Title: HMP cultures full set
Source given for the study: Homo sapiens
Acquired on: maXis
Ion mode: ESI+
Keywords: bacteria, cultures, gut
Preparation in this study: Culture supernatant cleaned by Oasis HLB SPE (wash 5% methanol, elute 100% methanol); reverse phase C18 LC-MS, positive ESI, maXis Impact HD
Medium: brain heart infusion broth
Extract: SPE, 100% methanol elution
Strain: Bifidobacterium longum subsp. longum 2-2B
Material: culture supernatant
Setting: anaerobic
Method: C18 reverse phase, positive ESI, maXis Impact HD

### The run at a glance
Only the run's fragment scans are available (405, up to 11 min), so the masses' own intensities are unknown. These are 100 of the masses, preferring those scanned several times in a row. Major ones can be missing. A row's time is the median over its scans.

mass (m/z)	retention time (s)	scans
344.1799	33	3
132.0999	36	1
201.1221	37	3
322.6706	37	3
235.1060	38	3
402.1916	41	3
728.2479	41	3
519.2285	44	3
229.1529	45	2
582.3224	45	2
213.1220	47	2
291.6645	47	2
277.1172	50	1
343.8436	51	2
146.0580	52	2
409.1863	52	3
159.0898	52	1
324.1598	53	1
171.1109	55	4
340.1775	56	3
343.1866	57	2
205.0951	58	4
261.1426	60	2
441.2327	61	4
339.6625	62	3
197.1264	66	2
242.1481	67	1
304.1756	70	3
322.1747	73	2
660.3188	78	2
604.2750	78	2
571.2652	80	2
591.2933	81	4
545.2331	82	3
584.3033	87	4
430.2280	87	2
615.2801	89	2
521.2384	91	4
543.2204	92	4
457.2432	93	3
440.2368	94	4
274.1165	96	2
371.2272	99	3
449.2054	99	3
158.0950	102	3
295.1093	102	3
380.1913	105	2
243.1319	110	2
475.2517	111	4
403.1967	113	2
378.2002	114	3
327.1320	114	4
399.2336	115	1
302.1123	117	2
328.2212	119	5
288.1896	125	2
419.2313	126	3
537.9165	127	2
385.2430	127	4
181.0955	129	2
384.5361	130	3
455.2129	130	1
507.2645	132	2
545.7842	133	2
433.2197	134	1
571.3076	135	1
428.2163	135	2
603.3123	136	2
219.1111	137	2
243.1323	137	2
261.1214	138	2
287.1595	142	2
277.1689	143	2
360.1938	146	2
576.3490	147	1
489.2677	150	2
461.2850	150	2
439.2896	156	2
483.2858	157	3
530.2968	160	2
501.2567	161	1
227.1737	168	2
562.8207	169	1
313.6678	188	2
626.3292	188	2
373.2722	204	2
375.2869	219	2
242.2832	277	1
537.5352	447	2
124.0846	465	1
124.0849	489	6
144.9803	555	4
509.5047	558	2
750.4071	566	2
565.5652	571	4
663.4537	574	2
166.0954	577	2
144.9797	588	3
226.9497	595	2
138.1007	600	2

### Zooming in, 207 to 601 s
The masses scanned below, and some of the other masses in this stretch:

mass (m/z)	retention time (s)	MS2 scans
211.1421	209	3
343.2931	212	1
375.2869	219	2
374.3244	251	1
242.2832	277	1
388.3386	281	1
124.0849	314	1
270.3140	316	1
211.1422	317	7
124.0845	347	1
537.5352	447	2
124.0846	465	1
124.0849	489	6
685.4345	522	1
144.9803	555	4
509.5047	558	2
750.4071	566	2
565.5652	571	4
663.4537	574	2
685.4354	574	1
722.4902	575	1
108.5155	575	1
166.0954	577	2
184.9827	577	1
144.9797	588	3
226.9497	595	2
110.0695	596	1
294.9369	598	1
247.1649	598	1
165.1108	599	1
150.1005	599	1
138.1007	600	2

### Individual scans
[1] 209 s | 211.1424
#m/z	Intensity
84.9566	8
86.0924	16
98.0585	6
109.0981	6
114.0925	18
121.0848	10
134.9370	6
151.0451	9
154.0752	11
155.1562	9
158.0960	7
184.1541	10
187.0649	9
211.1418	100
Composition C11H19N2O2+; not identified further. This scan alone may not settle the call.

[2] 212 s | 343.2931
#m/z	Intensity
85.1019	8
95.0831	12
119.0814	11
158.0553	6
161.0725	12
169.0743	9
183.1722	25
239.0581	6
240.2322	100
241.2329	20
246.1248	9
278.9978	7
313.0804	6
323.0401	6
Ion formula probably C19H39N2O3+. Likely class: Carboxylic acids and derivatives.
Peak assignments: 85.1019 = C6H13+; 119.0814 = C4H11N2O2+; 240.2322 = C15H30NO+ (C4H9NO2 lost)

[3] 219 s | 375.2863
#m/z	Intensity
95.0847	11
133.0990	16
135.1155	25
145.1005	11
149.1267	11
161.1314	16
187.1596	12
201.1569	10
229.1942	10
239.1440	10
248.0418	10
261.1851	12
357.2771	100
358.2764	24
Composition C24H39O3+; not identified further. This scan alone may not settle the call.
Peak assignments: 95.0847 = C7H11+; 135.1155 = C10H15+; 145.1005 = C11H13+; 161.1314 = C12H17+; 229.1942 = C17H25+ (C7H14O3 lost); 261.1851 = C17H25O2+ (C7H14O lost); 357.2771 = C24H37O2+ (H2O lost)

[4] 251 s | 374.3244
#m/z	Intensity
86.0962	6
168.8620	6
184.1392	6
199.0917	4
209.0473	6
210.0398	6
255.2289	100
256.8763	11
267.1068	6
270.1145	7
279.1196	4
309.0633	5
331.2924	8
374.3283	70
Composition C21H44NO4+; not identified further. This scan alone may not settle the call. Much of the strong signal is not assigned to this ion.

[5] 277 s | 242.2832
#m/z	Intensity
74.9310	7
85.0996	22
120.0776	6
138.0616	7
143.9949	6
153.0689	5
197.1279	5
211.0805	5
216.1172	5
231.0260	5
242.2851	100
Composition C16H36N+; not identified further.

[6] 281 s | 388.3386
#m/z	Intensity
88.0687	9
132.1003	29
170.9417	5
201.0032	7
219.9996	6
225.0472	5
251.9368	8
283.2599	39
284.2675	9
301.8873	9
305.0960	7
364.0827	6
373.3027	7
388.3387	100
Ion formula probably C22H46NO4+. This scan alone may not settle the call.

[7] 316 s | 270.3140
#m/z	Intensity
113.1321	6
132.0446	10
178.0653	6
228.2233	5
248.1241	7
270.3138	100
Ion formula probably C18H40N+.

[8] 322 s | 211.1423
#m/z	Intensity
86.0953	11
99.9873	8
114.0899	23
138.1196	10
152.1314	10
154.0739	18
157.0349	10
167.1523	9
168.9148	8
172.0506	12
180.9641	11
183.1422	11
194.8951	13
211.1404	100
Mass differences fit CO2 to 167.1523. Low-mass fragments fit 86.0953 C5H12N+. Often a marker: 86.0953 (leucine or isoleucine immonium); isomers are possible.

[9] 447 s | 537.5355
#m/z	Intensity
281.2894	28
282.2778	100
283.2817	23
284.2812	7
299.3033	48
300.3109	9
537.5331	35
Tentatively N-[2-(hexadecanoylamino)ethyl]hexadecanamide, CCCCCCCCCCCCCCCC(=O)NCCNC(=O)CCCCCCCCCCCCCCC or a related isomer (C34H68N2O2, [M+H]+). Likely class: Fatty Acyls. This scan alone may not settle the call.
Peak assignments: 282.2778 = C18H36NO+; 299.3033 = C18H39N2O+; 537.5331 = C34H69N2O2+ precursor

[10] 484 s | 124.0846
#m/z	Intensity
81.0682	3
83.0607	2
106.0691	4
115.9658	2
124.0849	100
Ion formula probably C4H11N3Na+. This scan alone may not settle the call.

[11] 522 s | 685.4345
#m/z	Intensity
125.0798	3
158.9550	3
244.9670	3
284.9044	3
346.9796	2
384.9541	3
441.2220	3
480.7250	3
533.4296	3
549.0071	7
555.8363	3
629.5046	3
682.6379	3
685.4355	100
Ion formula probably C42H63NaO4P+. Another ion of the same compound would help confirm this.

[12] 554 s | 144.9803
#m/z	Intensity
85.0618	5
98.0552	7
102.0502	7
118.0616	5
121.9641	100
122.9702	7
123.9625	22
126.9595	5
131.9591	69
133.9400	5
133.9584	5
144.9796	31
Reads as inorganic or metal-containing ion.

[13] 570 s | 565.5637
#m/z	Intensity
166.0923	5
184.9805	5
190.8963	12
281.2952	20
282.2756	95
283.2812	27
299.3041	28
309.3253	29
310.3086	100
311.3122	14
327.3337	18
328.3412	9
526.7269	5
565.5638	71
[M+H]+ of C36H72N2O2; probably N-[2-(hexadecanoylamino)ethyl]octadecanamide, CCCCCCCCCCCCCCCCCC(=O)NCCNC(=O)CCCCCCCCCCCCCCC or a near isomer. Likely class: Fatty Acyls. This scan alone may not settle the call.
Peak assignments: 281.2952 = C18H37N2+; 299.3041 = C18H39N2O+; 309.3253 = C20H41N2+; 310.3086 = C20H40NO+; 327.3337 = C20H43N2O+; 565.5638 = C36H73N2O2+ precursor

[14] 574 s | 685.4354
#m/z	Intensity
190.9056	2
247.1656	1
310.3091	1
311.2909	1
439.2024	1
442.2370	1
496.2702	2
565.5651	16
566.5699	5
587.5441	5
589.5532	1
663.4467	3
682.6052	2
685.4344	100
Composition C42H63NaO4P+; not identified further. Another ion of the same compound would help confirm this.

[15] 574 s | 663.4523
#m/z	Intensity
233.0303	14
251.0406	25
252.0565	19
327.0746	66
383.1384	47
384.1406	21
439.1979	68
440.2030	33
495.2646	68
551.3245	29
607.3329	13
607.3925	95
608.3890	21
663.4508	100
[M+H]+ of C42H63O4P, probably Tris(2,4-di-tert-butylphenyl)phosphate, CC(C)(C)c1ccc(OP(=O)(Oc2ccc(C(C)(C)C)cc2C(C)(C)C)Oc2ccc(C(C)(C)C)cc2C(C)(C)C)c(C(C)(C)C)c1. Likely class: Organic phosphoric acids and derivatives.
Peak assignments: 327.0746 = C18H16O4P+; 383.1384 = C22H24O4P+; 495.2646 = C30H40O4P+ (C12H24 lost); 551.3245 = C34H48O4P+ (C8H16 lost); 607.3925 = C38H56O4P+ (C4H8 lost); 663.4508 = C42H64O4P+ precursor
Chance of each structure for C42H63O4P [M+H]+: 0.79 Tris(2,4-di-tert-butylphenyl)phosphate, CC(C)(C)c1ccc(OP(=O)(Oc2ccc(C(C)(C)C)cc2C(C)(C)C)Oc2ccc(C(C)(C)C)cc2C(C)(C)C)c(C(C)(C)C)c1; 0.21 none of these

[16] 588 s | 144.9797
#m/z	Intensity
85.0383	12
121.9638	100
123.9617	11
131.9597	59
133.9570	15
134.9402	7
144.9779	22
Reads as inorganic or metal-containing ion. This scan alone may not settle the call.

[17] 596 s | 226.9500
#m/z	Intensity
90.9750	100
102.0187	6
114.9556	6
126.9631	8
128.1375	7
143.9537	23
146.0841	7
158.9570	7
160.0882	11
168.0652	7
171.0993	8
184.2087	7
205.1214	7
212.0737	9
Ion formula probably C5H7O4S3+. This scan alone may not settle the call. Much of the strong signal is not assigned to this ion.

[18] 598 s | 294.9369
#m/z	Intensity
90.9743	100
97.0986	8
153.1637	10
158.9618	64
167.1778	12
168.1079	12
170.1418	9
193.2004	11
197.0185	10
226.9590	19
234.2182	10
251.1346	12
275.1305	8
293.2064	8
Ion formula probably C6H8NaO6S3+. Another ion of the same compound would help confirm this. Much of the strong signal is not assigned to this ion.

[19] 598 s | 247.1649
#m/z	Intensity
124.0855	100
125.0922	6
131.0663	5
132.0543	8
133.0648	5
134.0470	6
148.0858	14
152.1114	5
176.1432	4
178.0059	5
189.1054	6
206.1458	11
Composition C12H19N6+; not identified further. This scan alone may not settle the call.
Peak assignments: 124.0855 = C6H10N3+ (C6H9N3 lost); 132.0543 = C7H6N3+ (C5H13N3 lost); 148.0858 = C8H10N3+ (C4H9N3 lost)

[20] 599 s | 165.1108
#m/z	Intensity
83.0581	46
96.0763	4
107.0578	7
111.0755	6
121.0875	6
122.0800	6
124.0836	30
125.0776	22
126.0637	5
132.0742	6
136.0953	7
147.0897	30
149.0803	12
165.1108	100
Ion formula probably C6H14N4Na+. This spectrum alone may not be enough to confirm it.
Peak assignments: 83.0581 = C2H8N2Na+ (C4H6N2 lost); 107.0578 = C4H8N2Na+ (C2H6N2 lost); 124.0836 = C4H11N3Na+ (C2H3N lost); 149.0803 = C5H10N4Na+ (CH4 lost); 165.1108 = C6H14N4Na+ precursor

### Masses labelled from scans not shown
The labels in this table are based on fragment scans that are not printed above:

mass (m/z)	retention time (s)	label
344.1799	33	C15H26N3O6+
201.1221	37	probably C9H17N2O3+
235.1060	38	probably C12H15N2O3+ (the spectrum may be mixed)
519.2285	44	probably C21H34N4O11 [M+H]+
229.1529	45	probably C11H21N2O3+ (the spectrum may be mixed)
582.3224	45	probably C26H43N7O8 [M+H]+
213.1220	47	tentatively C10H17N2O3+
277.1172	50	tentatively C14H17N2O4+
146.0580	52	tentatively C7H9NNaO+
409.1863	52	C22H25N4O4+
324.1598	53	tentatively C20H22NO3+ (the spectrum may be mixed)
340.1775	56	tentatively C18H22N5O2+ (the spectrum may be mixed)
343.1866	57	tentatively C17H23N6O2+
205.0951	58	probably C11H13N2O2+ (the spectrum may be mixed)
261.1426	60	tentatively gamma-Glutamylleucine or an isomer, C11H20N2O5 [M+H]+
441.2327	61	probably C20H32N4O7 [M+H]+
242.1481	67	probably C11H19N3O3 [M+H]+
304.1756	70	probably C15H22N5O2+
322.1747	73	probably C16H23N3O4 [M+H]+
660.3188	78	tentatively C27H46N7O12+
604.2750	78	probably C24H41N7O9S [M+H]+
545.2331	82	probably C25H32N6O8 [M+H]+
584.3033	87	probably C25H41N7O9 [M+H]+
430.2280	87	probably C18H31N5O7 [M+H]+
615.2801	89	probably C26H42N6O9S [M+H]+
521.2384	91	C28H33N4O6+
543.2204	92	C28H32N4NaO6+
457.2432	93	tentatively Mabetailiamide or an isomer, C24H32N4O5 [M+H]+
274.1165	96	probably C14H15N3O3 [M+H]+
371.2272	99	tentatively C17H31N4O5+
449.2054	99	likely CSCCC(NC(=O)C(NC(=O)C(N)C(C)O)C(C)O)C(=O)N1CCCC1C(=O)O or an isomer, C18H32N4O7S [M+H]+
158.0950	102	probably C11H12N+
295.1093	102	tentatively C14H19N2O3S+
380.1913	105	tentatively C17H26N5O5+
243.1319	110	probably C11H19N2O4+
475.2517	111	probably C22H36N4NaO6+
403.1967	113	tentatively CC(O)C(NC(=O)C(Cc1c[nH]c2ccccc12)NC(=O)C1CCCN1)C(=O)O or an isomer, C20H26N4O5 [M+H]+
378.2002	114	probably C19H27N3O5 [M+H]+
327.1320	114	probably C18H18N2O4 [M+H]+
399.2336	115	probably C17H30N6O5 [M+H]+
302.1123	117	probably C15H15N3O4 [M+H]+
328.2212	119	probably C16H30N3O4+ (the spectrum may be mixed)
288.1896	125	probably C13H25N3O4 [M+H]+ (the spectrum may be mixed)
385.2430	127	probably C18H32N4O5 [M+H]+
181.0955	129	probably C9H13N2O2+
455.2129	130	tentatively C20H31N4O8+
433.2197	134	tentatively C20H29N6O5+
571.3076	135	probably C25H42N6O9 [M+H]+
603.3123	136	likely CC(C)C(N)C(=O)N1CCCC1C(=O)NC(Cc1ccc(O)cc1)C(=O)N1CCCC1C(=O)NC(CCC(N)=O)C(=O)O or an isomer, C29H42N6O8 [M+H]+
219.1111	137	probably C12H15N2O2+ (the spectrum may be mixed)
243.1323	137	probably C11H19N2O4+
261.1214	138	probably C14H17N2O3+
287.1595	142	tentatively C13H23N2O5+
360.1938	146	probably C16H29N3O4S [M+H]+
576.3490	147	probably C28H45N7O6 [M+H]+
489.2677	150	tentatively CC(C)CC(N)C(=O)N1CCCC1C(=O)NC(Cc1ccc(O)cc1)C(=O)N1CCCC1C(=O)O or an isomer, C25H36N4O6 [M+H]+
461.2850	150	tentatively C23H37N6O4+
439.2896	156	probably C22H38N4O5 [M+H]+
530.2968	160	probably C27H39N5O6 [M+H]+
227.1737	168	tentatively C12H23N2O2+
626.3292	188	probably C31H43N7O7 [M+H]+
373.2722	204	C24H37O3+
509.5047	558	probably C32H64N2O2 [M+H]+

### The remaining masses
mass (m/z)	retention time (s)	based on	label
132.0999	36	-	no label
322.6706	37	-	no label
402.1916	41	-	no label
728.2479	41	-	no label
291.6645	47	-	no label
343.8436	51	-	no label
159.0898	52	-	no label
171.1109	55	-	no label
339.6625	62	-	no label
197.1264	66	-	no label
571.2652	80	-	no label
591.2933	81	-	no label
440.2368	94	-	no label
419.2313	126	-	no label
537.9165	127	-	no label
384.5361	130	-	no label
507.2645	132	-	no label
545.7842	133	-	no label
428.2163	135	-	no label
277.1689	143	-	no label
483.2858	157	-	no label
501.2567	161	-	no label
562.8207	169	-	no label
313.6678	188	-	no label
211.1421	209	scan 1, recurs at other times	probably C11H19N2O2+ (perhaps background, or a peak's tail)
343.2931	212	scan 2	tentatively C19H39N2O3+
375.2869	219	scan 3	probably C24H39O3+
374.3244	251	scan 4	probably C21H44NO4+ (the spectrum may be mixed)
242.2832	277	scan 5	probably C16H36N+
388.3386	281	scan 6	tentatively C22H46NO4+
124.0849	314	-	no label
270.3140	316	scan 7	tentatively C18H40N+
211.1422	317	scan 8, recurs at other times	no label (perhaps background, or a peak's tail)
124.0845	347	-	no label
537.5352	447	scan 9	tentatively N-[2-(hexadecanoylamino)ethyl]hexadecanamide or an isomer, C34H68N2O2 [M+H]+, usually a lab contaminant
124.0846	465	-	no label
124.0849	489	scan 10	tentatively C4H11N3Na+
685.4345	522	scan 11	tentatively C42H63NaO4P+
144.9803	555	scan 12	probably an inorganic or metal-containing ion
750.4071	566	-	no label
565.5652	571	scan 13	likely N-[2-(hexadecanoylamino)ethyl]octadecanamide or an isomer, C36H72N2O2 [M+H]+, usually a lab contaminant
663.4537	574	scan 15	likely Tris(2,4-di-tert-butylphenyl)phosphate, C42H63O4P [M+H]+, usually a lab contaminant
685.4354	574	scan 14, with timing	probably [M+Na]+ of the molecule that gives 663.4537 (likely Tris(2,4-di-tert-butylphenyl)phosphate), usually a lab contaminant
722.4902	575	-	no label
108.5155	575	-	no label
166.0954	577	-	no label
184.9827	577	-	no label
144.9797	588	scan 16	probably an inorganic or metal-containing ion
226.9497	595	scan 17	tentatively C5H7O4S3+ (the spectrum may be mixed)
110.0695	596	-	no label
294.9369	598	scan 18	tentatively C6H8NaO6S3+ (the spectrum may be mixed)
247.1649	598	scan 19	probably C12H19N6+
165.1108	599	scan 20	tentatively C6H14N4Na+
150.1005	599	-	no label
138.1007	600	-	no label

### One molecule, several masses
- At 574 s, 2 masses probably come from one molecule, likely Tris(2,4-di-tert-butylphenyl)phosphate (C42H63O4P), usually a lab contaminant: 663.4537 [M+H]+ and 685.4354 [M+Na]+.